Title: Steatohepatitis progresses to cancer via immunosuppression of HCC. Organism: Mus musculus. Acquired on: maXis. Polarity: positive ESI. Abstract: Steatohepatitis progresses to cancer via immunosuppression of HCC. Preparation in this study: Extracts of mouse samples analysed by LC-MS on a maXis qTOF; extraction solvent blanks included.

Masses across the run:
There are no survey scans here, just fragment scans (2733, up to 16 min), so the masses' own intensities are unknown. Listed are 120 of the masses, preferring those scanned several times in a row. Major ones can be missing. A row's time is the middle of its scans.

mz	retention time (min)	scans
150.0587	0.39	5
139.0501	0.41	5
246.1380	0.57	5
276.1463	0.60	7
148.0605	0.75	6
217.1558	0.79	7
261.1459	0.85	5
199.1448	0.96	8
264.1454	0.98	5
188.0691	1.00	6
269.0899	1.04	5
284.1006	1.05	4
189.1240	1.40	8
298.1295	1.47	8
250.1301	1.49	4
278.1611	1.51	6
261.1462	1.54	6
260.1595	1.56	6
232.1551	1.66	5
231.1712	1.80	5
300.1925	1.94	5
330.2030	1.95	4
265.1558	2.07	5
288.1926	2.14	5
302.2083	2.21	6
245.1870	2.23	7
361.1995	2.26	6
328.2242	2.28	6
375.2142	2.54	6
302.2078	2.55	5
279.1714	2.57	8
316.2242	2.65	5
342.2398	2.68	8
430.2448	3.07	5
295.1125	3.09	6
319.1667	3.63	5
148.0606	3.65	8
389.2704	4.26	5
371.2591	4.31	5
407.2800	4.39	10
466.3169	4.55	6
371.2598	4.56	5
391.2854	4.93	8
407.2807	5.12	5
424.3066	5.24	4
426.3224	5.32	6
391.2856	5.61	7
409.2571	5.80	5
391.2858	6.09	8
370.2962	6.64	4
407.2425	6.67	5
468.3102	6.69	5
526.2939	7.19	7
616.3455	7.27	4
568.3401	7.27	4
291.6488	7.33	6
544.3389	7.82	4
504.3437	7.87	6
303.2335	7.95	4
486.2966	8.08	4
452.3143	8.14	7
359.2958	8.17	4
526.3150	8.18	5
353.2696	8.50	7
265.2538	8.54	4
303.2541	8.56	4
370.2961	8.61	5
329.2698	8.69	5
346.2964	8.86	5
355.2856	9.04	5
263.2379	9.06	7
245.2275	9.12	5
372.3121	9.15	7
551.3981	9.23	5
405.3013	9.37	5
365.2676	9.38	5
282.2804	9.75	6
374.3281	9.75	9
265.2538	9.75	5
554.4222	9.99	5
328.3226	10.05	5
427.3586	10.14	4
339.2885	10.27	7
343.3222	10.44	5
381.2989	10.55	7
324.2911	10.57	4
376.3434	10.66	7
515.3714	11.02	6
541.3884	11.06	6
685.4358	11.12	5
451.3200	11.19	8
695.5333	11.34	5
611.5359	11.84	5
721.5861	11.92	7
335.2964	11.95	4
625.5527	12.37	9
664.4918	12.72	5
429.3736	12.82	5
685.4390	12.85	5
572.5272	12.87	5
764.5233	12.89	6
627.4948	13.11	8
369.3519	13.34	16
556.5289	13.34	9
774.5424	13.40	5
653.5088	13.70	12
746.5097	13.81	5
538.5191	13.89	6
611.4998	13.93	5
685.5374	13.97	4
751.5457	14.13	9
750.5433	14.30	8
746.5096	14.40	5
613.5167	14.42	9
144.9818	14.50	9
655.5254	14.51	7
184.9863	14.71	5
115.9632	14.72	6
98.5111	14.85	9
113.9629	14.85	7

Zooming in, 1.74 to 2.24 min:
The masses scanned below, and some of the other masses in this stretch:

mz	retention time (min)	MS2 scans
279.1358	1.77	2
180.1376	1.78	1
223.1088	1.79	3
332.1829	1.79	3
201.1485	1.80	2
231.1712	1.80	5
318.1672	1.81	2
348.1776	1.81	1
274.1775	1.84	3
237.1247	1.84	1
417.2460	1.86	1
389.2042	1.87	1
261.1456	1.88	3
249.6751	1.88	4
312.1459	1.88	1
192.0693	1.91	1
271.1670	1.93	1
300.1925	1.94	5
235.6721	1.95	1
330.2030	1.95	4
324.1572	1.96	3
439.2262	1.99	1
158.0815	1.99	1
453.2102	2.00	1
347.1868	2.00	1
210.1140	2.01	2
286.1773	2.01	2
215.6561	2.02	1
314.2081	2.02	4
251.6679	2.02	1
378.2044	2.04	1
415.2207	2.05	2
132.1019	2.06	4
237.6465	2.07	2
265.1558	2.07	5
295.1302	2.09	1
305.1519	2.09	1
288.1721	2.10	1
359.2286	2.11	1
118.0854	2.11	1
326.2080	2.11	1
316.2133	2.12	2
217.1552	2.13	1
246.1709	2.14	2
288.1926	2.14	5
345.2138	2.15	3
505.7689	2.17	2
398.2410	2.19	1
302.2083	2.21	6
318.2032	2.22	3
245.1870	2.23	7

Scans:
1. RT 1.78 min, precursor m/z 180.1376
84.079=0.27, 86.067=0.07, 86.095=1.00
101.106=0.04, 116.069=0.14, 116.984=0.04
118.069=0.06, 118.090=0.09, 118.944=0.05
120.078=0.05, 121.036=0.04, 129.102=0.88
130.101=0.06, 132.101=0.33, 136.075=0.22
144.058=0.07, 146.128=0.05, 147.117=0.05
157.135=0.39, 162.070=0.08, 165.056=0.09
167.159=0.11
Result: Tentative composition C11H18NO+. The call may need more than this one scan. Much of the strong signal is not assigned to this ion.

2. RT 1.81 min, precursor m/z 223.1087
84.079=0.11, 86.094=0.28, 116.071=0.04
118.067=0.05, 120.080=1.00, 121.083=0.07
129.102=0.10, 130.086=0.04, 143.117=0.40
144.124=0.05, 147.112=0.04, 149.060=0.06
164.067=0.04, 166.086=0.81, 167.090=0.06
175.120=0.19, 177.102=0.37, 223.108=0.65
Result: Level 3: C11H14N2O3 | [M+H]+ | Glycyl-L-phenylalanine or isomer | NCC(=O)NC(Cc1ccccc1)C(=O)O.
Annotated peaks:
- 120.080 C8H10N+ loss of C3H5NO3
- 149.060 C9H9O2+ loss of C2H6N2O
- 166.086 C9H12NO2+ loss of C2H3NO
- 177.102 C10H13N2O+ loss of CH2O2
- 223.108 C11H15N2O3+ (precursor)

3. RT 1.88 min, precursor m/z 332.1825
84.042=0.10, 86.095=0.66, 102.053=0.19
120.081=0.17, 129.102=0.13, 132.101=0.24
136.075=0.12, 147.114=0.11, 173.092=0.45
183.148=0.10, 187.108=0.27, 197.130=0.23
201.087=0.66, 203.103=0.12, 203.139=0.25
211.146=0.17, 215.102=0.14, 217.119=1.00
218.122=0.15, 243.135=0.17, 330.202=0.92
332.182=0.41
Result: Ion C14H26N3O6+, likely [M+H]+ of C14H25N3O6; structure open.
Structure candidates for C14H25N3O6 [M+H]+, most likely first:
- Glu-Ala-Leu, CC(C)CC(NC(=O)C(C)NC(=O)C(N)CCC(=O)O)C(=O)O, p=7%
- Glu-Ala-Ile, CCC(C)C(NC(=O)C(C)NC(=O)C(N)CCC(=O)O)C(=O)O, p=4%
- something else, p=89%
Annotated peaks:
- 120.081 C8H10N+
- 129.102 C6H13N2O+
- 132.101 C6H14NO2+
- 136.075 C8H10NO+ loss of C6H16N2O5
- 147.114 C6H15N2O2+ loss of C8H11NO4
- 173.092 C7H13N2O3+ loss of C7H13NO3
- 183.148 C10H19N2O+ loss of C4H7NO5
- 187.108 C8H15N2O3+ loss of C6H11NO3
- 197.130 C10H17N2O2+ loss of C4H9NO4
- 201.087 C8H13N2O4+ loss of C6H13NO2
- 203.103 C8H15N2O4+ loss of C6H11NO2
- 203.139 C9H19N2O3+ loss of C5H7NO3
- 215.102 C9H15N2O4+ loss of C5H11NO2
- 217.119 C9H17N2O4+ loss of C5H9NO2
- 243.135 C11H19N2O4+ loss of C3H7NO2
- 332.182 C14H26N3O6+ (precursor)

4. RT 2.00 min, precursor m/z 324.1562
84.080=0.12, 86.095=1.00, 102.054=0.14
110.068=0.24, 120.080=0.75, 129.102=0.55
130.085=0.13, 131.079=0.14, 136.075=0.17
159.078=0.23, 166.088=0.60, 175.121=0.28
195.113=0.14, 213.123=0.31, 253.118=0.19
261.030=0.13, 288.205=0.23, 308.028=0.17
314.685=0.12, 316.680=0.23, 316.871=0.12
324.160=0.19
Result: Tentative composition C15H22N3O5+.

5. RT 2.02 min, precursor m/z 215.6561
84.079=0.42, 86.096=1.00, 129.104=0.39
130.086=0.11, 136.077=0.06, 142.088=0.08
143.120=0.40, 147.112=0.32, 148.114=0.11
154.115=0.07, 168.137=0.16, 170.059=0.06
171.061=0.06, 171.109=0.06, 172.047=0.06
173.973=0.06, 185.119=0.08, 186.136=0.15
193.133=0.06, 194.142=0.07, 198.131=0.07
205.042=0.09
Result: Formula: undetermined. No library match.

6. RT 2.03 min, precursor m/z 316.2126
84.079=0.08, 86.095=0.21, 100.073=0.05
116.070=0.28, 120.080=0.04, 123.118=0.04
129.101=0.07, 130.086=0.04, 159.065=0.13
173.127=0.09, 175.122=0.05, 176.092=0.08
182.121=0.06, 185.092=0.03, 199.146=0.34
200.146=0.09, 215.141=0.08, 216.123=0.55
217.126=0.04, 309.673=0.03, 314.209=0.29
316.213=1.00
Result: Ion C16H30NO5+, likely [M+H]+ of C16H29NO5; structure open.
Structure candidates for C16H29NO5 [M+H]+, most likely first:
- COC(=O)CCC(=O)OCCN1C(C)(C)CC(O)CC1(C)C, p=43%
- C=C(CC(=O)OC)OOCCN1C(C)(C)CC(O)CC1(C)C, p=9%
- COC(=O)CCC(=O)OCCN1C(C)(C)CCC(O)C1(C)C, p=3%
- something else, p=45%
Annotated peaks:
- 86.095 C5H12N+
- 116.070 C5H10NO2+
- 120.080 C8H10N+
- 123.118 C9H15+ loss of C7H15NO5
- 130.086 C6H12NO2+ loss of C10H18O3
- 159.065 C7H11O4+ loss of C9H19NO
- 176.092 C7H14NO4+ loss of C9H16O
- 216.123 C10H18NO4+ loss of C6H12O
- 316.213 C16H30NO5+ (precursor)

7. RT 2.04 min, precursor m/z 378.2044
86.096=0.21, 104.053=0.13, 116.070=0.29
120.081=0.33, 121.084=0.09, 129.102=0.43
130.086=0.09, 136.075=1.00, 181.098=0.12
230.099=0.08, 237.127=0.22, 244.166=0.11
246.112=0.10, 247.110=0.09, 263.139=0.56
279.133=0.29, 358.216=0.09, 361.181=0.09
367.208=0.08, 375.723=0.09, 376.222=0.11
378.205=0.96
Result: Tentatively Tyr-Val-Pro, CC(C)C(NC(=O)C(N)Cc1ccc(O)cc1)C(=O)N1CCCC1C(=O)O or a related isomer (C19H27N3O5, [M+H]+).
Structure candidates for C19H27N3O5 [M+H]+, most likely first:
- Tyr-Val-Pro, CC(C)C(NC(=O)C(N)Cc1ccc(O)cc1)C(=O)N1CCCC1C(=O)O, p=11%
- Val-Tyr-Pro, CC(C)C(N)C(=O)NC(Cc1ccc(O)cc1)C(=O)N1CCCC1C(=O)O, p=8%
- something else, p=81%
Annotated peaks:
- 86.096 C5H12N+
- 116.070 C5H10NO2+
- 120.081 C8H10N+
- 129.102 C6H13N2O+
- 130.086 C6H12NO2+
- 136.075 C8H10NO+
- 237.127 C17H17O+
- 244.166 C11H22N3O3+ loss of C8H6O2
- 246.112 C14H16NO3+ loss of C5H12N2O2
- 263.139 C14H19N2O3+ loss of C5H9NO2
- 279.133 C14H19N2O4+ loss of C5H9NO
- 378.205 C19H28N3O5+ (precursor)

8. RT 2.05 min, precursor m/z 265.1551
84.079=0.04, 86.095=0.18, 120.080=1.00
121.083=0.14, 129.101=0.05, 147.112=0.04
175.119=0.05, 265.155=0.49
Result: Ion C14H21N2O3+, likely [M+H]+ of C14H20N2O3; structure open. This scan alone may not settle the call.
Annotated peaks:
- 120.080 C8H10N+ loss of C6H11NO3
- 147.112 C6H15N2O2+ loss of C8H6O
- 265.155 C14H21N2O3+ (precursor)

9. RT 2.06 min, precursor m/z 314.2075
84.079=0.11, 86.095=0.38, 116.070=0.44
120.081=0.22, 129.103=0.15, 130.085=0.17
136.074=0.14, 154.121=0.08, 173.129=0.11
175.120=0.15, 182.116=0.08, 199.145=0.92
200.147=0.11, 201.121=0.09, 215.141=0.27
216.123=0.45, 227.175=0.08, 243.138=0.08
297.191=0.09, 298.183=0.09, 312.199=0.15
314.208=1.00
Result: Ion C15H28N3O4+, likely [M+H]+ of C15H27N3O4; structure open.
Annotated peaks:
- 116.070 C5H10NO2+ loss of C10H18N2O2
- 120.081 C8H10N+ loss of C7H18N2O4
- 129.103 C6H13N2O+ loss of C9H15NO3
- 130.085 C6H12NO2+ loss of C9H16N2O2
- 173.129 C8H17N2O2+ loss of C7H11NO2
- 182.116 C10H16NO2+ loss of C5H12N2O2
- 199.145 C10H19N2O2+ loss of C5H9NO2
- 215.141 C13H17N3+•
- 216.123 C10H18NO4+ loss of C5H10N2
- 227.175 C12H23N2O2+ loss of C3H5NO2
- 314.208 C15H28N3O4+ (precursor)

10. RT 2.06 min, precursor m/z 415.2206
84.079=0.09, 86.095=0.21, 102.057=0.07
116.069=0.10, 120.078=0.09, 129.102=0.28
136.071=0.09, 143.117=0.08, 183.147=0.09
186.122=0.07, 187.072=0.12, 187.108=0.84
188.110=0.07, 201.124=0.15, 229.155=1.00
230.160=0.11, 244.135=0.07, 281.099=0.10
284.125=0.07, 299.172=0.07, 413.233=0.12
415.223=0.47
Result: Ion C18H31N4O7+, likely [M+H]+ of C18H30N4O7; structure open. This scan alone may not settle the call.
Annotated peaks:
- 129.102 C6H13N2O+
- 136.071 C3H10N3O3+
- 143.117 C7H15N2O+
- 186.122 C8H16N3O2+
- 187.072 C7H11N2O4+
- 187.108 C8H15N2O3+
- 201.124 C9H17N2O3+
- 229.155 C11H21N2O3+ loss of C7H10N2O4
- 244.135 C15H18NO2+
- 284.125 C12H18N3O5+ loss of C6H13NO2
- 299.172 C13H23N4O4+ loss of C5H8O3
- 415.223 C18H31N4O7+ (precursor)

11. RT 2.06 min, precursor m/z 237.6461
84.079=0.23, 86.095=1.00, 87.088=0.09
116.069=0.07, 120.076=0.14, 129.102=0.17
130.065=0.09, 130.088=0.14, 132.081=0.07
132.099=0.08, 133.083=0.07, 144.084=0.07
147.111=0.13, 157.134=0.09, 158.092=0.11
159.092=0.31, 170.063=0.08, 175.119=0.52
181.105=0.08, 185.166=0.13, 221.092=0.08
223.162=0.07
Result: Formula: undetermined. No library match.

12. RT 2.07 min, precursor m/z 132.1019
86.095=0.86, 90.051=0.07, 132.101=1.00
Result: Ion C6H14NO2+, likely [M+H]+ of C6H13NO2; structure open. Class: Carboxylic acids and derivatives. This scan alone may not settle the call.
Structure candidates for C6H13NO2 [M+H]+, most likely first:
- 2-(propylamino)propanoic acid, CCCNC(C)C(=O)O, p=9%
- Leucine, CC(C)CC(N)C(=O)O, p=8%
- something else, p=83%
Annotated peaks:
- 86.095 C5H12N+ loss of CH2O2
- 132.101 C6H14NO2+ (precursor)

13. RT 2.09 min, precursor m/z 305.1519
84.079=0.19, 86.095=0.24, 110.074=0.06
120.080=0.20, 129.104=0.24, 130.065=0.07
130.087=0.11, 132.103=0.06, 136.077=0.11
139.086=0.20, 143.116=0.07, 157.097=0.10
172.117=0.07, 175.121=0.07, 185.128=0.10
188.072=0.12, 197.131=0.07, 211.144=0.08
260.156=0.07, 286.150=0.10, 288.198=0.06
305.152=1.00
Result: Fragments with one fitting formula: 130.087 C6H12NO2+, 130.065 C9H8N+, 86.095 C5H12N+. Formula: undetermined. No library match.

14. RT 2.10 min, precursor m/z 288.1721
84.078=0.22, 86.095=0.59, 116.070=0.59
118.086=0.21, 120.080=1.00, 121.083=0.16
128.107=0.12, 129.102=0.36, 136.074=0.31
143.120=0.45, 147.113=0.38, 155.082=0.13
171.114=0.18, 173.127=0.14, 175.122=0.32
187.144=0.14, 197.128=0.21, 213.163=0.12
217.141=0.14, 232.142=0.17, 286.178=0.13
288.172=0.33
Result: Fragments with one fitting formula: 120.080 C8H10N+, 118.086 C5H12NO2+, 116.070 C5H10NO2+, 86.095 C5H12N+. Tentative formulas, best first: C16H22N3O2+ 0.23; C14H27NO3P+ 0.13. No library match.

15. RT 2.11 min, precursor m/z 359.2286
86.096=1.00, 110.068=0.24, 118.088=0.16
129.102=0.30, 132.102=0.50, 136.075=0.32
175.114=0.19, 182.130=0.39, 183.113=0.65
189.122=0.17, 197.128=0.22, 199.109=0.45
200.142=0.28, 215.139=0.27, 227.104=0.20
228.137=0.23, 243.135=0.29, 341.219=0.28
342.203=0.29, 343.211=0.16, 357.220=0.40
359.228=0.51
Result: Tentative composition C16H31N4O5+.
Structure candidates for C16H30N4O5 [M+H]+, most likely first:
- Leu-Asn-Ile, CCC(C)C(NC(=O)C(CC(N)=O)NC(=O)C(N)CC(C)C)C(=O)O, p=7%
- Ile-Asn-Ile, CCC(C)C(N)C(=O)NC(CC(N)=O)C(=O)NC(C(=O)O)C(C)CC, p=5%
- something else, p=88%
Annotated peaks:
- 86.096 C5H12N+
- 129.102 C6H13N2O+
- 132.102 C6H14NO2+
- 136.075 C8H10NO+
- 183.113 C9H15N2O2+ loss of C7H16N2O3
- 189.122 C8H17N2O3+ loss of C8H14N2O2
- 197.128 C10H17N2O2+ loss of C6H14N2O3
- 200.142 C14H18N+
- 215.139 C10H19N2O3+ loss of C6H12N2O2
- 227.104 C10H15N2O4+ loss of C6H16N2O
- 243.135 C11H19N2O4+ loss of C5H12N2O
- 341.219 C16H29N4O4+ loss of H2O
- 342.203 C16H28N3O5+ loss of NH3
- 343.211 C16H29N3O5+•
- 359.228 C16H31N4O5+ (precursor)

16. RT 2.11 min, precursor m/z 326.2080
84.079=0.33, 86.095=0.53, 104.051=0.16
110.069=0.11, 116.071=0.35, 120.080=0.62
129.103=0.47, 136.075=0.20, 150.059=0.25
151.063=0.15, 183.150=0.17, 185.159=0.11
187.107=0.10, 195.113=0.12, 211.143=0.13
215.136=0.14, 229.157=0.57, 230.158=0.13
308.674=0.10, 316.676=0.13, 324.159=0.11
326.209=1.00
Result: Tentative composition C16H28N3O4+.
Structure candidates, most likely first:
- Bestatin, CC(C)CC(NC(=O)C(O)C(N)Cc1ccccc1)C(=O)O as [M+NH4]+, p=26%
- Pro-Ile-Pro, CCC(C)C(NC(=O)C1CCCN1)C(=O)N1CCCC1C(=O)O as [M+H]+, p=4%
- C#CCCC(=O)NC(CCCCN)C(=O)NC(C(=O)O)C(C)C as [M+H]+, p=3%
- something else, p=67%
Annotated peaks:
- 116.071 C5H10NO2+
- 120.080 C8H10N+
- 129.103 C6H13N2O+ loss of C10H15NO3
- 136.075 C8H10NO+ loss of C8H18N2O3
- 151.063 C8H9NO2+•
- 183.150 C10H19N2O+ loss of C6H9NO3
- 187.107 C8H15N2O3+ loss of C8H13NO
- 195.113 C10H15N2O2+ loss of C6H13NO2
- 211.143 C11H19N2O2+ loss of C5H9NO2
- 229.157 C14H19N3+•
- 326.209 C16H28N3O4+ (precursor)

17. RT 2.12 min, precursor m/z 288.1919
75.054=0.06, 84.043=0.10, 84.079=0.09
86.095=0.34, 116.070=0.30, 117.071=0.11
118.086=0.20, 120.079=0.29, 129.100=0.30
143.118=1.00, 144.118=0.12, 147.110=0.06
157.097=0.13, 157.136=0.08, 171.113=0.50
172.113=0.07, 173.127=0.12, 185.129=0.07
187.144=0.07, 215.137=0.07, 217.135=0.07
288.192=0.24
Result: Ion C13H26N3O4+, likely [M+H]+ of C13H25N3O4; structure open.
Structure candidates for C13H25N3O4 [M+H]+, most likely first:
- Gly-Ile-Val, CCC(C)C(NC(=O)CN)C(=O)NC(C(=O)O)C(C)C, p=17%
- Gly-Leu-Val, CC(C)CC(NC(=O)CN)C(=O)NC(C(=O)O)C(C)C, p=9%
- Gly-Val-Ile, CCC(C)C(NC(=O)C(NC(=O)CN)C(C)C)C(=O)O, p=3%
- something else, p=71%
Annotated peaks:
- 116.070 C5H10NO2+ loss of C8H16N2O2
- 118.086 C5H12NO2+ loss of C8H14N2O2
- 143.118 C7H15N2O+ loss of C6H11NO3
- 157.097 C7H13N2O2+ loss of C6H13NO2
- 171.113 C8H15N2O2+ loss of C5H11NO2
- 172.113 C12H14N+
- 185.129 C9H17N2O2+ loss of C4H9NO2
- 187.144 C9H19N2O2+ loss of C4H7NO2
- 215.137 C10H19N2O3+ loss of C3H7NO
- 217.135 C13H17N2O+
- 288.192 C13H26N3O4+ (precursor)

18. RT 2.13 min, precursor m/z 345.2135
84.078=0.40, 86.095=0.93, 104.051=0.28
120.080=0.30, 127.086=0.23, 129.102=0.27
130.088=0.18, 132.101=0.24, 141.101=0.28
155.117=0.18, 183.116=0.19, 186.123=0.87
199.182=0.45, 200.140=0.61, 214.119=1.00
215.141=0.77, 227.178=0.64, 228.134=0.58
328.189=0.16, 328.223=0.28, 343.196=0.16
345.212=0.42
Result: Ion C15H29N4O5+, likely [M+H]+ of C15H28N4O5; structure open.
Structure candidates for C15H28N4O5 [M+H]+, most likely first:
- Asn-Val-Ile, CCC(C)C(NC(=O)C(NC(=O)C(N)CC(N)=O)C(C)C)C(=O)O, p=7%
- Asn-Val-Leu, CC(C)CC(NC(=O)C(NC(=O)C(N)CC(N)=O)C(C)C)C(=O)O, p=5%
- Asn-Ile-Val, CCC(C)C(NC(=O)C(N)CC(N)=O)C(=O)NC(C(=O)O)C(C)C, p=3%
- something else, p=85%
Annotated peaks:
- 120.080 C8H10N+
- 127.086 C6H11N2O+
- 129.102 C6H13N2O+
- 132.101 C6H14NO2+
- 141.101 C7H13N2O+
- 155.117 C8H15N2O+ loss of C7H14N2O4
- 186.123 C8H16N3O2+ loss of C7H13NO3
- 200.140 C9H18N3O2+ loss of C6H11NO3
- 214.119 C9H16N3O3+ loss of C6H13NO2
- 215.141 C13H17N3+•
- 228.134 C10H18N3O3+ loss of C5H11NO2
- 328.189 C15H26N3O5+ loss of NH3
- 345.212 C15H29N4O5+ (precursor)

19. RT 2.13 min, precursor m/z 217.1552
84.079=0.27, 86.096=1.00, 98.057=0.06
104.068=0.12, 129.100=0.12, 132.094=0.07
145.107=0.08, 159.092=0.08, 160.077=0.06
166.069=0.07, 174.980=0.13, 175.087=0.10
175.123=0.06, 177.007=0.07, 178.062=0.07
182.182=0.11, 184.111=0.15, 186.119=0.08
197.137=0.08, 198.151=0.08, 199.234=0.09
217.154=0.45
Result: Ion C10H21N2O3+, likely [M+H]+ of C10H20N2O3; structure open.

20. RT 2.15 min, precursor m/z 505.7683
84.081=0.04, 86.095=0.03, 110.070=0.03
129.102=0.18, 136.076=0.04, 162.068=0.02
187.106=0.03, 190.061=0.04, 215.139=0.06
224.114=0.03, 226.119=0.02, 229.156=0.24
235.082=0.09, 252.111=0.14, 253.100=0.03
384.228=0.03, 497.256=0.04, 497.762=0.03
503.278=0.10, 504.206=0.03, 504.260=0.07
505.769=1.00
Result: Fragments with one fitting formula: 136.076 C8H10NO+, 84.081 C5H10N+. Formula: undetermined. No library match.

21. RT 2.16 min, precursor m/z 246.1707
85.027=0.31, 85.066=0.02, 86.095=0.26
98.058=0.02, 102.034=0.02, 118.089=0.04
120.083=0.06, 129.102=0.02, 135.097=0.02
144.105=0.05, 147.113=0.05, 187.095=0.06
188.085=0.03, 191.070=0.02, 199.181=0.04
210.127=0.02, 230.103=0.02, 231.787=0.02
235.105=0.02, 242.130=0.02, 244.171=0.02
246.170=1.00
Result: Ion formula C12H24NO4+; adduct and structure open.

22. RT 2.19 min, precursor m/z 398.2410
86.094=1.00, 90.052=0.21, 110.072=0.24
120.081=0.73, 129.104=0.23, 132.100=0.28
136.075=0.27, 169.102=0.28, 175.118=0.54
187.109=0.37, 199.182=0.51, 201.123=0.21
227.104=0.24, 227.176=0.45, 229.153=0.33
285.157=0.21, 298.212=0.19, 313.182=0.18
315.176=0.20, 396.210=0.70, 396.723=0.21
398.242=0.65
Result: Fragments with one fitting formula: 169.102 C13H13+, 120.081 C8H10N+. Formula: undetermined. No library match.

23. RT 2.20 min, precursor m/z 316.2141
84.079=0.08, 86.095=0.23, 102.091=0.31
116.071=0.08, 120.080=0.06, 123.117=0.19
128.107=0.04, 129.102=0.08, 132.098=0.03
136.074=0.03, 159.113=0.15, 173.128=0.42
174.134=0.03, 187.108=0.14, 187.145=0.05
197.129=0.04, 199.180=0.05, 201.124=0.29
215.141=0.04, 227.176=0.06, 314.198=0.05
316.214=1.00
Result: Tentative composition C16H30NO5+. This scan alone may not settle the call.

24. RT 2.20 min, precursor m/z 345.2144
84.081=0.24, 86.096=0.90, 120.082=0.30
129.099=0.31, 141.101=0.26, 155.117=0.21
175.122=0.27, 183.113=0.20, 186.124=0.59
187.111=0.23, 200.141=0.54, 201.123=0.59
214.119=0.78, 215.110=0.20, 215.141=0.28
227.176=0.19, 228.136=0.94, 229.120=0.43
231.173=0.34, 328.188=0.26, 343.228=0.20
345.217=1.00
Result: Neutral losses: NH3 to 328.188. Tentative formulas, best first: C15H29N4O5+ 0.86. The first would be C15H28N4O5 as [M+H]+. Assuming C15H29N4O5+: peaks explained: 328.188 C15H26N3O5+, 229.120 C10H17N2O4+, 227.176 C12H23N2O2+, 214.119 C9H16N3O3+, 201.123 C9H17N2O3+, 187.111 C13H15O+, 186.124 C8H16N3O2+, 183.113 C9H15N2O2+, 175.122 C11H15N2+, 155.117 C8H15N2O+, 120.082 C8H10N+, 86.096 C5H12N+, 84.081 C5H10N+. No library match.

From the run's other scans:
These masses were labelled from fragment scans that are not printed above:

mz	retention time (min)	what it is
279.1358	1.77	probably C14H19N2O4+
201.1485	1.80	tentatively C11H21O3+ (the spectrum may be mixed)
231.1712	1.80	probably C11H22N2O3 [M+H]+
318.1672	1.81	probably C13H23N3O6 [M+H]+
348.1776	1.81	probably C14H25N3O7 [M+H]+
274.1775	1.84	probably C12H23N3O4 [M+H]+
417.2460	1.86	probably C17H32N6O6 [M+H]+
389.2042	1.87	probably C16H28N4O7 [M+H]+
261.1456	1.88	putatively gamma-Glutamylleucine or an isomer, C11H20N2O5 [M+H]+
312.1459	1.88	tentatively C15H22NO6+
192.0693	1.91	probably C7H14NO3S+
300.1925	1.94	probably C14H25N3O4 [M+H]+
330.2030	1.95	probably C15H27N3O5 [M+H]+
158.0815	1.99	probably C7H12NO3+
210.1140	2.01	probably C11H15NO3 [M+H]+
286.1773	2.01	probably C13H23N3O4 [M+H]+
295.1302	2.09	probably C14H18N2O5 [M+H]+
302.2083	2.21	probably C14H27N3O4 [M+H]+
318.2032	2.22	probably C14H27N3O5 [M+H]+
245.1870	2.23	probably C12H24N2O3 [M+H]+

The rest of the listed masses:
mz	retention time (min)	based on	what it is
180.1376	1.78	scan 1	tentatively C11H18NO+ (the spectrum may be mixed)
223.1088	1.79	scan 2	tentatively Glycyl-L-phenylalanine or an isomer, C11H14N2O3 [M+H]+
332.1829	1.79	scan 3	probably C14H25N3O6 [M+H]+
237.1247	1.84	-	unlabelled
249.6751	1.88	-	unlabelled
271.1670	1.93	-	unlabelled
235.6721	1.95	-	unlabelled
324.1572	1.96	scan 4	tentatively C15H22N3O5+
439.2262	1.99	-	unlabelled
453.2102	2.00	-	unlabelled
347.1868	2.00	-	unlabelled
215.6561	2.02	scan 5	unlabelled
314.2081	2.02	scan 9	probably C15H27N3O4 [M+H]+
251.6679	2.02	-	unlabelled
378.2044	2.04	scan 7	tentatively Tyr-Val-Pro or an isomer, C19H27N3O5 [M+H]+
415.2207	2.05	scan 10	probably C18H30N4O7 [M+H]+
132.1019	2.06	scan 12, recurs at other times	probably C6H13NO2 [M+H]+ (perhaps background, or a peak's tail)
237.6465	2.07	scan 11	unlabelled
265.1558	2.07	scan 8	probably C14H20N2O3 [M+H]+
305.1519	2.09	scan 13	unlabelled
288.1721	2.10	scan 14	unlabelled
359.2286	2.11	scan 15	tentatively C16H31N4O5+
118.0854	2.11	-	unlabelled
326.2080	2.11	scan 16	tentatively C16H28N3O4+
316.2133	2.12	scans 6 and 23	probably C16H29NO5 [M+H]+
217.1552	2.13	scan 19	probably C10H20N2O3 [M+H]+
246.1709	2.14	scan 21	probably C12H24NO4+
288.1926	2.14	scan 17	probably C13H25N3O4 [M+H]+
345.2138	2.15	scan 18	probably C15H28N4O5 [M+H]+
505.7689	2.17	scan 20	unlabelled
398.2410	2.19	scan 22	unlabelled